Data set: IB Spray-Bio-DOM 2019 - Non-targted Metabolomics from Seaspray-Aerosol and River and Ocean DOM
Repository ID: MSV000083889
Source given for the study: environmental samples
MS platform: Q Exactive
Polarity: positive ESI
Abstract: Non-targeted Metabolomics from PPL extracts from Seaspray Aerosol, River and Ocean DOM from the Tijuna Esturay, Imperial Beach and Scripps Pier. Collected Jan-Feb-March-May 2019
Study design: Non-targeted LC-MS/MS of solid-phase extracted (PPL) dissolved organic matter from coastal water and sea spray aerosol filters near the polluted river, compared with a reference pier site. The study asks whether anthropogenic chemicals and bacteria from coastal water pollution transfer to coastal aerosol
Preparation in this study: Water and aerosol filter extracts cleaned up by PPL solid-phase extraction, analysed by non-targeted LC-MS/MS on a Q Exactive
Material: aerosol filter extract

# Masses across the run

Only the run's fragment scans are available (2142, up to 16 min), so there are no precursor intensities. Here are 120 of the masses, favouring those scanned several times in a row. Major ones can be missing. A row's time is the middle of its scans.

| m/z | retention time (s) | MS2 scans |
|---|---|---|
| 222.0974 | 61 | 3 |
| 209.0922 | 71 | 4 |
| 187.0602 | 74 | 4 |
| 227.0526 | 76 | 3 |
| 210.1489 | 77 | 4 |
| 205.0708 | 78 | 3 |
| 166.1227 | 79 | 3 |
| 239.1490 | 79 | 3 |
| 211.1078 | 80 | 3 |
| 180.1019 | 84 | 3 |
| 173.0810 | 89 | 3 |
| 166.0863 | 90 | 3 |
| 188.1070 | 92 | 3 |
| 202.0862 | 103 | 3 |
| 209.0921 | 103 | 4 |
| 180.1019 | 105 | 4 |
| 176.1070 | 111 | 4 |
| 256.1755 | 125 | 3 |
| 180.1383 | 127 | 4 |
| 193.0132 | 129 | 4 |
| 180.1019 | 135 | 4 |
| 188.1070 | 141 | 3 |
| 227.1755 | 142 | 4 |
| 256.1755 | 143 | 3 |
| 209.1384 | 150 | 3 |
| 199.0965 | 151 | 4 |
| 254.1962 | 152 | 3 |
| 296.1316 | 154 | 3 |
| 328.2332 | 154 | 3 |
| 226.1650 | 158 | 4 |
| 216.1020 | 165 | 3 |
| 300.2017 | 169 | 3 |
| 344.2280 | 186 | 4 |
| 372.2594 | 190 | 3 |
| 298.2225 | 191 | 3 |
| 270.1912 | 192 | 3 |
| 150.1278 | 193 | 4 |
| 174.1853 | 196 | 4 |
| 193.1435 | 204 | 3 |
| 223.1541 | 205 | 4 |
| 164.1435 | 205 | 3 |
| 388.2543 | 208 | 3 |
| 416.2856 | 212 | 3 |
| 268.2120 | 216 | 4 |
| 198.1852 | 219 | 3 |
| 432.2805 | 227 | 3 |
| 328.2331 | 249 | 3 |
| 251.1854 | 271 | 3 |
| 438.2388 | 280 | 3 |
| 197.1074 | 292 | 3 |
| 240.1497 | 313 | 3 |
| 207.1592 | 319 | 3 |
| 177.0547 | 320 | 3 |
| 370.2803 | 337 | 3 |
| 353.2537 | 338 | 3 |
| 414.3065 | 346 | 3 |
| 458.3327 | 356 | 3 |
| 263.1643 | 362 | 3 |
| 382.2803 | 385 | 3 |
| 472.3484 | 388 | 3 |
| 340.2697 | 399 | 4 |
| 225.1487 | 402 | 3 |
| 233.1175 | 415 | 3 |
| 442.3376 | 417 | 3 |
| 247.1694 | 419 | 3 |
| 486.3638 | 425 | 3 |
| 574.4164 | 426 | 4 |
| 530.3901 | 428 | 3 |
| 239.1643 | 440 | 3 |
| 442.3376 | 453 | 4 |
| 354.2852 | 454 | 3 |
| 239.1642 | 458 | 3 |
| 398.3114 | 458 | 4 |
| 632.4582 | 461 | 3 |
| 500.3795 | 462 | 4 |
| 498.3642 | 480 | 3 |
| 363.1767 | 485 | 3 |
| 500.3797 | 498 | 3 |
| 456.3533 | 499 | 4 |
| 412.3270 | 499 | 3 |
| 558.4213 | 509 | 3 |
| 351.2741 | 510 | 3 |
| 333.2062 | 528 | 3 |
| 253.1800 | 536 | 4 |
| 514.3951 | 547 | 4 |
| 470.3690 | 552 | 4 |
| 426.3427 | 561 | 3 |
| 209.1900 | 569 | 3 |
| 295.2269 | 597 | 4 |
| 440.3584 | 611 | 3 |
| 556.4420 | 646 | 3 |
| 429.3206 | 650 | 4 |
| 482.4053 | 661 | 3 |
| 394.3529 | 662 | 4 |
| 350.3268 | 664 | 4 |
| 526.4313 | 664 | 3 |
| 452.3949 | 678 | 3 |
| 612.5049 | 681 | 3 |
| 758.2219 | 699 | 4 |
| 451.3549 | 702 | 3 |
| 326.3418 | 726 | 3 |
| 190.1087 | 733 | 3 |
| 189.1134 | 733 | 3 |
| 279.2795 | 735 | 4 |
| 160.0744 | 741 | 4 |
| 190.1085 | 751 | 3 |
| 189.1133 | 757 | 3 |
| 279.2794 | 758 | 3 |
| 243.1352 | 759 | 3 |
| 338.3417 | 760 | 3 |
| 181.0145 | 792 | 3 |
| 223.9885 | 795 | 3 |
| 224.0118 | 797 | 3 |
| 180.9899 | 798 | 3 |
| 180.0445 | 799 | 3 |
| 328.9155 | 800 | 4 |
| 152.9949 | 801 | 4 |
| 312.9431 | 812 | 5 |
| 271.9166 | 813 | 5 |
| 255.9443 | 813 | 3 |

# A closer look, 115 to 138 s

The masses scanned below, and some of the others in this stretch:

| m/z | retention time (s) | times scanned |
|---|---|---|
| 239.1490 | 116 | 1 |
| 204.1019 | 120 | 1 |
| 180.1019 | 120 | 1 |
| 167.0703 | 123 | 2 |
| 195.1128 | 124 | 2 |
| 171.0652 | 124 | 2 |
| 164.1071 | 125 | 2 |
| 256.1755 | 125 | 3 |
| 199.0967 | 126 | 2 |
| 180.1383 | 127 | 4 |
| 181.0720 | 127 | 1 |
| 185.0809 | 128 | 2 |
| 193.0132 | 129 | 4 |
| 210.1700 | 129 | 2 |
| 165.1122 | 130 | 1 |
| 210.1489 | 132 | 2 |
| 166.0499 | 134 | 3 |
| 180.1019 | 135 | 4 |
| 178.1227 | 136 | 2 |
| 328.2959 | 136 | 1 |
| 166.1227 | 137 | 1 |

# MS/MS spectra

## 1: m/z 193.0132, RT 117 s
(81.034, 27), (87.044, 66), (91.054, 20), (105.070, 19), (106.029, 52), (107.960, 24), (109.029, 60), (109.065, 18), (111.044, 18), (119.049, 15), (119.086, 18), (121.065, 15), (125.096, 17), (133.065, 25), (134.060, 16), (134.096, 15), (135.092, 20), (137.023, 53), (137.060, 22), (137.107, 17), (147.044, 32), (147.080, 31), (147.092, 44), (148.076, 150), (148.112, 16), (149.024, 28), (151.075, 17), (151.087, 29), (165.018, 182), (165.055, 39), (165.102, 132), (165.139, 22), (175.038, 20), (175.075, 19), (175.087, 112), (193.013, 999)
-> Ion formula probably C9H5O5+.

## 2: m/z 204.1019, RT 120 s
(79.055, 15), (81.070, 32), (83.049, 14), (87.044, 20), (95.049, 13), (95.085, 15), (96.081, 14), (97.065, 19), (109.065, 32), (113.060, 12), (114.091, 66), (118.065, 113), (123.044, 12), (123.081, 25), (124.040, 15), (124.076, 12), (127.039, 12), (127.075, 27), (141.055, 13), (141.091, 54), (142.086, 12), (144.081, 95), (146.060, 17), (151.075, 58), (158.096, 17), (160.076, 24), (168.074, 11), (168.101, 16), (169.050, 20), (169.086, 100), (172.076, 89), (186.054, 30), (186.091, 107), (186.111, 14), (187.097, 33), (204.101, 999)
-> The ion is C12H14NO2+. Confidence 1.00.
Annotated peaks:
  79.055: C6H7+
  81.070: C6H9+
  83.049: C5H7O+
  87.044: C4H7O2+
  95.049: C6H7O+
  95.085: C7H11+
  96.081: C6H10N+
  97.065: C6H9O+
  109.065: C7H9O+ (C5H5NO lost)
  113.060: C6H9O2+ (C6H5N lost)
  118.065: C8H8N+ (C4H6O2 lost)
  123.044: C7H7O2+ (C5H7N lost)
  123.081: C8H11O+ (C4H3NO lost)
  124.040: C6H6NO2+ (C6H8 lost)
  124.076: C7H10NO+ (C5H4O lost)
  127.075: C7H11O2+ (C5H3N lost)
  144.081: C10H10N+ (C2H4O2 lost)
  146.060: C9H8NO+ (C3H6O lost)
  151.075: C9H11O2+ (C3H3N lost)
  158.096: C11H12N+ (CH2O2 lost)
  160.076: C10H10NO+ (C2H4O lost)
  172.076: C11H10NO+ (CH4O lost)
  186.091: C12H12NO+ (H2O lost)
  204.101: C12H14NO2+ (precursor)

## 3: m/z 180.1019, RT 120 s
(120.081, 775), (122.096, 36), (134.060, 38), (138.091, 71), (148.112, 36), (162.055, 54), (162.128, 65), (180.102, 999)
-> Ion C10H14NO2+, likely [M+H]+ of C10H13NO2; structure open. Confidence 0.86.
Annotated peaks:
  120.081: C8H10N+ (C2H4O2 lost)
  122.096: C8H12N+ (C2H2O2 lost)
  134.060: C8H8NO+ (C2H6O lost)
  138.091: C8H12NO+ (C2H2O lost)
  180.102: C10H14NO2+ (precursor)

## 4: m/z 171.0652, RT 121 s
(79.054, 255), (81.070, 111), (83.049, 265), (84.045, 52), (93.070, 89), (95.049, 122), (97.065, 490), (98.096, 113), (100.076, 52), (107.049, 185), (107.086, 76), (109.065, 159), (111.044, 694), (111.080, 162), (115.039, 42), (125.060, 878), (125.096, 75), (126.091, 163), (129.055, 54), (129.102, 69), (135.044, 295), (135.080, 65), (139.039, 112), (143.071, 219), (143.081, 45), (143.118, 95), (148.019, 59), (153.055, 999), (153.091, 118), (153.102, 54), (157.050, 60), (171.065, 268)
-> The ion is C8H11O4+. Confidence 1.00.
Annotated peaks:
  79.054: C6H7+ (C2H4O4 lost)
  81.070: C6H9+ (C2H2O4 lost)
  83.049: C5H7O+ (C3H4O3 lost)
  93.070: C7H9+ (CH2O4 lost)
  95.049: C6H7O+ (C2H4O3 lost)
  97.065: C6H9O+ (C2H2O3 lost)
  107.049: C7H7O+ (CH2O2 + H2O lost)
  109.065: C7H9O+ (CH2O3 lost)
  111.044: C6H7O2+ (C2H4O2 lost)
  115.039: C5H7O3+ (C3H4O lost)
  125.060: C7H9O2+ (CH2O2 lost)
  129.055: C6H9O3+ (C2H2O lost)
  135.044: C8H7O2+ (2 H2O lost)
  139.039: C7H7O3+ (CH4O lost)
  143.071: C7H11O3+ (CO lost)
  153.055: C8H9O3+ (H2O lost)
  157.050: C7H9O4+ (CH2 lost)
  171.065: C8H11O4+ (precursor)

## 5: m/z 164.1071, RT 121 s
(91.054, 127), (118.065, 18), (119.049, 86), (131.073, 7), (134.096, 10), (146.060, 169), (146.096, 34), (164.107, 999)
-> Ion C10H14NO+, likely [M+H]+ of C10H13NO; structure open. Confidence 0.95.
Annotated peaks:
  91.054: C7H7+ (C3H7NO lost)
  118.065: C8H8N+ (C2H6O lost)
  119.049: C8H7O+ (C2H7N lost)
  134.096: C9H12N+ (CH2O lost)
  146.096: C10H12N+ (H2O lost)
  164.107: C10H14NO+ (precursor)
Possible structures for C10H13NO [M+H]+ (probability):
  Methcathinone, CNC(C)C(=O)c1ccccc1: 34%
  not listed: 66%

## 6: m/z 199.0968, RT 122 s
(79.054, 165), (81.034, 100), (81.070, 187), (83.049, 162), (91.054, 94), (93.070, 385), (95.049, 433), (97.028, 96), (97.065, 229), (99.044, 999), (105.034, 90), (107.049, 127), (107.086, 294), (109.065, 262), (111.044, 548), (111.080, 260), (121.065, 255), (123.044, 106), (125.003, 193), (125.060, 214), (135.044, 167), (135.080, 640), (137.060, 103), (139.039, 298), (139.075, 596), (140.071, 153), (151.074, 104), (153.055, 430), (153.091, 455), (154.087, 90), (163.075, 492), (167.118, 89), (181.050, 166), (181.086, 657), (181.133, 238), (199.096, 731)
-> The ion is C10H15O4+. Confidence 1.00.
Annotated peaks:
  79.054: C6H7+
  81.034: C5H5O+
  81.070: C6H9+
  83.049: C5H7O+
  91.054: C7H7+
  93.070: C7H9+
  95.049: C6H7O+
  97.028: C5H5O2+
  97.065: C6H9O+
  99.044: C5H7O2+
  105.034: C7H5O+
  107.049: C7H7O+ (C3H8O3 lost)
  107.086: C8H11+ (C2H4O4 lost)
  109.065: C7H9O+ (C3H6O3 lost)
  111.044: C6H7O2+ (C4H8O2 lost)
  111.080: C7H11O+ (C3H4O3 lost)
  121.065: C8H9O+ (C2H6O3 lost)
  123.044: C7H7O2+ (C3H8O2 lost)
  125.060: C7H9O2+ (C3H6O2 lost)
  135.044: C8H7O2+
  135.080: C9H11O+ (CH2O2 + H2O lost)
  137.060: C8H9O2+ (C2H6O2 lost)
  139.039: C7H7O3+ (C3H8O lost)
  139.075: C8H11O2+ (C2H4O2 lost)
  153.055: C8H9O3+ (C2H6O lost)
  153.091: C9H13O2+ (CH2O2 lost)
  163.075: C10H11O2+ (2 H2O lost)
  181.086: C10H13O3+ (H2O lost)
  199.096: C10H15O4+ (precursor)

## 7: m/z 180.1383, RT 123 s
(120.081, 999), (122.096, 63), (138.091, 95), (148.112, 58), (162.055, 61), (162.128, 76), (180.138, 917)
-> The ion is C11H18NO+. Confidence 0.99.
Annotated peaks:
  120.081: C8H10N+ (C3H8O lost)
  122.096: C8H12N+ (C3H6O lost)
  138.091: C8H12NO+ (C3H6 lost)
  148.112: C10H14N+ (CH4O lost)
  162.128: C11H16N+ (H2O lost)
  180.138: C11H18NO+ (precursor)

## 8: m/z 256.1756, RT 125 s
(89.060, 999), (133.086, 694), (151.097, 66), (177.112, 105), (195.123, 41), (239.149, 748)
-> C10H22O6, seen as [M+NH4]+; assigned to pentaethylene glycol, OCCOCCOCCOCCOCCO. Confidence 0.91. Likely class: Organooxygen compounds.
Annotated peaks:
  89.060: C4H9O2+ (*CCOCCO)
  133.086: C6H13O3+ (*CCOCCOCCO)
  151.097: C6H15O4+ (*OCCOCCOCCO)
  177.112: C8H17O4+ (*CCOCCOCCOCCO)
  195.123: C8H19O5+ (*OCCOCCOCCOCCO)
  239.149: C10H23O6+ (NH3 lost)
Possible structures for C10H22O6 [M+NH4]+ (probability):
  pentaethylene glycol, OCCOCCOCCOCCOCCO: 91%
  not listed: 9%

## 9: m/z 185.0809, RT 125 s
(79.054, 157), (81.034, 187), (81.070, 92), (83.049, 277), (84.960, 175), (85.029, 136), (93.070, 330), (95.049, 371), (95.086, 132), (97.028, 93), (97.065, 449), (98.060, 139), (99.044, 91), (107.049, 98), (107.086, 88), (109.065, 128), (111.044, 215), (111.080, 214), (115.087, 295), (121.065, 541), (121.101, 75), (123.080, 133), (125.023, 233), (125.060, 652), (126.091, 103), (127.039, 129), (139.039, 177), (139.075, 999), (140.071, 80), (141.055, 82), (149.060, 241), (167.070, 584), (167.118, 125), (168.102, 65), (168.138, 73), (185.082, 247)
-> Ion C9H13O4+, likely [M+H]+ of C9H12O4; structure open. Confidence 0.78.
Annotated peaks:
  79.054: C6H7+
  81.034: C5H5O+
  81.070: C6H9+
  83.049: C5H7O+
  85.029: C4H5O2+
  93.070: C7H9+ (C2H4O4 lost)
  95.049: C6H7O+ (C3H6O3 lost)
  95.086: C7H11+ (C2H2O4 lost)
  97.028: C5H5O2+ (C4H8O2 lost)
  97.065: C6H9O+ (C3H4O3 lost)
  99.044: C5H7O2+ (C4H6O2 lost)
  107.049: C7H7O+ (C2H6O3 lost)
  107.086: C8H11+ (CH2O4 lost)
  109.065: C7H9O+ (C2H4O3 lost)
  111.044: C6H7O2+ (C3H6O2 lost)
  111.080: C7H11O+ (C2H2O3 lost)
  121.065: C8H9O+ (CH2O2 + H2O lost)
  123.080: C8H11O+ (CH2O3 lost)
  125.023: C6H5O3+ (C3H8O lost)
  125.060: C7H9O2+ (C2H4O2 lost)
  127.039: C6H7O3+ (C3H6O lost)
  139.039: C7H7O3+ (C2H6O lost)
  139.075: C8H11O2+ (CH2O2 lost)
  141.055: C7H9O3+ (C2H4O lost)
  149.060: C9H9O2+ (2 H2O lost)
  167.070: C9H11O3+ (H2O lost)
  185.082: C9H13O4+ (precursor)

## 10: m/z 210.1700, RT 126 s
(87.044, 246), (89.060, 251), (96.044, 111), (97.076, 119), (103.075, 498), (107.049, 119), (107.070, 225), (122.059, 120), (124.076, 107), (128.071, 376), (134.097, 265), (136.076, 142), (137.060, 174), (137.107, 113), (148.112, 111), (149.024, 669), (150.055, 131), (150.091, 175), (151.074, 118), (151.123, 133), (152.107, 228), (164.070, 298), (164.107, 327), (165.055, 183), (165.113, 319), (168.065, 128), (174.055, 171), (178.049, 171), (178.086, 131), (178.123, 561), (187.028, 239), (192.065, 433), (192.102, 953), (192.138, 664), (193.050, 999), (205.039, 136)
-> The ion is C9H24NO4+. This scan alone may not settle the call.

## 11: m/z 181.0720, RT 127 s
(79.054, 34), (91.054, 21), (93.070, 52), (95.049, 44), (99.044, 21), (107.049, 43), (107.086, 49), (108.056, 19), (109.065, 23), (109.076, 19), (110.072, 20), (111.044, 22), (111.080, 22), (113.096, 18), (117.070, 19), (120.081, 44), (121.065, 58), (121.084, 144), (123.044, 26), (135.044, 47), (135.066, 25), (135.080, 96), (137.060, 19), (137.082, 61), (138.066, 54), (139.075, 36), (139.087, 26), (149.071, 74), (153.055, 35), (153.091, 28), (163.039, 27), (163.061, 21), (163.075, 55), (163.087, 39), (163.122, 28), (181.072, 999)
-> Ion formula probably C7H9N4O2+. The call may need more than this one scan.

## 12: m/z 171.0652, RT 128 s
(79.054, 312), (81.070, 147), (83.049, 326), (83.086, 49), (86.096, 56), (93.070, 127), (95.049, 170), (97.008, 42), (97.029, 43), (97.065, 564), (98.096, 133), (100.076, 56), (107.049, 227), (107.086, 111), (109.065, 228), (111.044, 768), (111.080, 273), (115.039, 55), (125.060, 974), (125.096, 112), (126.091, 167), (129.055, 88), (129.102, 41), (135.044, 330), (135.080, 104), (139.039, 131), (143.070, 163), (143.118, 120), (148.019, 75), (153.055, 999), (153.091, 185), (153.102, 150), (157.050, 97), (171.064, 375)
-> The ion is C8H11O4+. Confidence 1.00.
Annotated peaks:
  79.054: C6H7+ (C2H4O4 lost)
  81.070: C6H9+ (C2H2O4 lost)
  83.049: C5H7O+ (C3H4O3 lost)
  83.086: C6H11+ (C2O4 lost)
  93.070: C7H9+ (CH2O4 lost)
  95.049: C6H7O+ (C2H4O3 lost)
  97.029: C5H5O2+ (C3H6O2 lost)
  97.065: C6H9O+ (C2H2O3 lost)
  107.049: C7H7O+ (CH2O2 + H2O lost)
  109.065: C7H9O+ (CH2O3 lost)
  111.044: C6H7O2+ (C2H4O2 lost)
  115.039: C5H7O3+ (C3H4O lost)
  125.060: C7H9O2+ (CH2O2 lost)
  129.055: C6H9O3+ (C2H2O lost)
  135.044: C8H7O2+ (2 H2O lost)
  139.039: C7H7O3+ (CH4O lost)
  143.070: C7H11O3+ (CO lost)
  153.055: C8H9O3+ (H2O lost)
  157.050: C7H9O4+ (CH2 lost)
  171.064: C8H11O4+ (precursor)

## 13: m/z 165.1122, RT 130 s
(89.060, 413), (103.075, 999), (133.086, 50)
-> The ion is C7H17O4+. Confidence 1.00. Likely class: Organooxygen compounds.
Annotated peaks:
  89.060: C4H9O2+ (C3H8O2 lost)
  103.075: C5H11O2+ (C2H6O2 lost)
  133.086: C6H13O3+ (CH4O lost)

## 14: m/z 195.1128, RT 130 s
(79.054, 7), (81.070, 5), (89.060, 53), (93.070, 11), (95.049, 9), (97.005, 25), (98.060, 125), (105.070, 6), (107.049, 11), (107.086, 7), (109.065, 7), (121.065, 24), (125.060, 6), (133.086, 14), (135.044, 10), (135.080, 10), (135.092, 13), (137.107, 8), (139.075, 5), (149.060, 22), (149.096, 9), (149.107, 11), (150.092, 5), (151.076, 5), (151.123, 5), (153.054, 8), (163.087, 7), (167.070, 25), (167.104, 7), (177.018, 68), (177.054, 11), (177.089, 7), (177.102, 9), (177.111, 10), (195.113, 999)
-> The ion is C10H15N2O2+. Confidence 0.98.
Annotated peaks:
  79.054: C6H7+
  81.070: C6H9+
  93.070: C7H9+
  95.049: C6H7O+
  98.060: C5H8NO+ (C5H7NO lost)
  105.070: C8H9+ (C2H6N2O2 lost)
  107.049: C7H7O+ (C3H8N2O lost)
  107.086: C8H11+ (C2H4N2O2 lost)
  109.065: C7H9O+ (C3H6N2O lost)
  121.065: C8H9O+ (C2H6N2O lost)
  125.060: C7H9O2+ (C3H6N2 lost)
  135.044: C8H7O2+ (C2H8N2 lost)
  135.080: C9H11O+ (CH4N2O lost)
  135.092: C8H11N2+ (C2H4O2 lost)
  137.107: C8H13N2+ (C2H2O2 lost)
  139.075: C8H11O2+ (C2H4N2 lost)
  149.060: C9H9O2+ (CH6N2 lost)
  149.107: C9H13N2+ (CH2O2 lost)
  150.092: C9H12NO+ (CH3NO lost)
  151.076: C9H11O2+ (CH4N2 lost)
  151.123: C9H15N2+ (CO2 lost)
  163.087: C9H11N2O+ (CH4O lost)
  177.102: C10H13N2O+ (H2O lost)
  195.113: C10H15N2O2+ (precursor)

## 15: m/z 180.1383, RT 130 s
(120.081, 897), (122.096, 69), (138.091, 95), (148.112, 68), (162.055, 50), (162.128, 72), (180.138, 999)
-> The ion is C11H18NO+. Confidence 0.99.
Annotated peaks:
  120.081: C8H10N+ (C3H8O lost)
  122.096: C8H12N+ (C3H6O lost)
  138.091: C8H12NO+ (C3H6 lost)
  148.112: C10H14N+ (CH4O lost)
  162.128: C11H16N+ (H2O lost)
  180.138: C11H18NO+ (precursor)

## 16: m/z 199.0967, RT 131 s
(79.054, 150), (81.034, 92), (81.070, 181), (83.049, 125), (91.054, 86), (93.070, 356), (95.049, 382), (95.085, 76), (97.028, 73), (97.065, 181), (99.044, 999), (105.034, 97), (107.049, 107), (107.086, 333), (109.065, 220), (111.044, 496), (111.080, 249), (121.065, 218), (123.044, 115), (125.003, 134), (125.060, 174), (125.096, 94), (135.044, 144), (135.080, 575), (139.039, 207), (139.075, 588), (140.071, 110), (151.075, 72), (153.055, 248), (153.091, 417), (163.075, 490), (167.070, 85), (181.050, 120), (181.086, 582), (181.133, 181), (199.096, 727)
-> Ion C10H15O4+, likely [M+H]+ of C10H14O4; structure open. Confidence 0.84.
Annotated peaks:
  79.054: C6H7+
  81.034: C5H5O+
  81.070: C6H9+
  83.049: C5H7O+
  91.054: C7H7+
  93.070: C7H9+
  95.049: C6H7O+
  95.085: C7H11+
  97.028: C5H5O2+
  97.065: C6H9O+
  99.044: C5H7O2+
  105.034: C7H5O+
  107.049: C7H7O+ (C3H8O3 lost)
  107.086: C8H11+ (C2H4O4 lost)
  109.065: C7H9O+ (C3H6O3 lost)
  111.044: C6H7O2+ (C4H8O2 lost)
  111.080: C7H11O+ (C3H4O3 lost)
  121.065: C8H9O+ (C2H6O3 lost)
  123.044: C7H7O2+ (C3H8O2 lost)
  125.060: C7H9O2+ (C3H6O2 lost)
  125.096: C8H13O+ (C2H2O3 lost)
  135.044: C8H7O2+
  135.080: C9H11O+ (CH2O2 + H2O lost)
  139.039: C7H7O3+ (C3H8O lost)
  139.075: C8H11O2+ (C2H4O2 lost)
  151.075: C9H11O2+ (CH4O2 lost)
  153.055: C8H9O3+ (C2H6O lost)
  153.091: C9H13O2+ (CH2O2 lost)
  163.075: C10H11O2+ (2 H2O lost)
  167.070: C9H11O3+ (CH4O lost)
  181.086: C10H13O3+ (H2O lost)
  199.096: C10H15O4+ (precursor)

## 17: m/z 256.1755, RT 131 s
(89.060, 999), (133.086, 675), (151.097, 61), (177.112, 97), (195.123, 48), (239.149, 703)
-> C10H22O6, seen as [M+NH4]+; assigned to pentaethylene glycol, OCCOCCOCCOCCOCCO. Confidence 0.91. Likely class: Organooxygen compounds.
Annotated peaks:
  89.060: C4H9O2+ (*CCOCCO)
  133.086: C6H13O3+ (*CCOCCOCCO)
  151.097: C6H15O4+ (*OCCOCCOCCO)
  177.112: C8H17O4+ (*CCOCCOCCOCCO)
  195.123: C8H19O5+ (*OCCOCCOCCOCCO)
  239.149: C10H23O6+ (NH3 lost)
Possible structures for C10H22O6 [M+NH4]+ (probability):
  pentaethylene glycol, OCCOCCOCCOCCOCCO: 91%
  not listed: 9%

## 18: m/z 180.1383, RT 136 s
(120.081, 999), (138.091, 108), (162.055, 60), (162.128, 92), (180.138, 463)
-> The ion is C11H18NO+. Confidence 1.00.
Annotated peaks:
  120.081: C8H10N+ (C3H8O lost)
  138.091: C8H12NO+ (C3H6 lost)
  162.128: C11H16N+ (H2O lost)
  180.138: C11H18NO+ (precursor)

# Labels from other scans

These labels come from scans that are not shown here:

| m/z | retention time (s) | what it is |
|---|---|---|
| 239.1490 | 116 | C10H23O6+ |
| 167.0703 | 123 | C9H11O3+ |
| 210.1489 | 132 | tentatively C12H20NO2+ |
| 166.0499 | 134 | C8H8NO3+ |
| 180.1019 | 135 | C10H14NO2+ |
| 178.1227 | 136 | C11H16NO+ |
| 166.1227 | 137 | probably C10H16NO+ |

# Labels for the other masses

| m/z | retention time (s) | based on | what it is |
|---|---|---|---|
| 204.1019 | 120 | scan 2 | C12H14NO2+ |
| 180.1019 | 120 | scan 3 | probably C10H13NO2 [M+H]+ |
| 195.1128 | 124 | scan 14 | C10H15N2O2+ |
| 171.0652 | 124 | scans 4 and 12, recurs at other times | C8H11O4+ (perhaps background, or a peak's tail) |
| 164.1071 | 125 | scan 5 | probably C10H13NO [M+H]+ |
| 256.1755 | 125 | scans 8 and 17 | pentaethylene glycol, C10H22O6 [M+NH4]+, usually a lab contaminant |
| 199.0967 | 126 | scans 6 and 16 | probably C10H14O4 [M+H]+ |
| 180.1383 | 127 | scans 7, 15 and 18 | C11H18NO+ |
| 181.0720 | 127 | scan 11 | tentatively C7H9N4O2+ |
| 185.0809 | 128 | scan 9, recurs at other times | probably C9H12O4 [M+H]+ (perhaps background, or a peak's tail) |
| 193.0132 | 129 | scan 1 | tentatively C9H5O5+ |
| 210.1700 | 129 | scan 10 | probably C9H24NO4+ |
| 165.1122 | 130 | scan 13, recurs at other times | C7H17O4+ (perhaps background, or a peak's tail) |
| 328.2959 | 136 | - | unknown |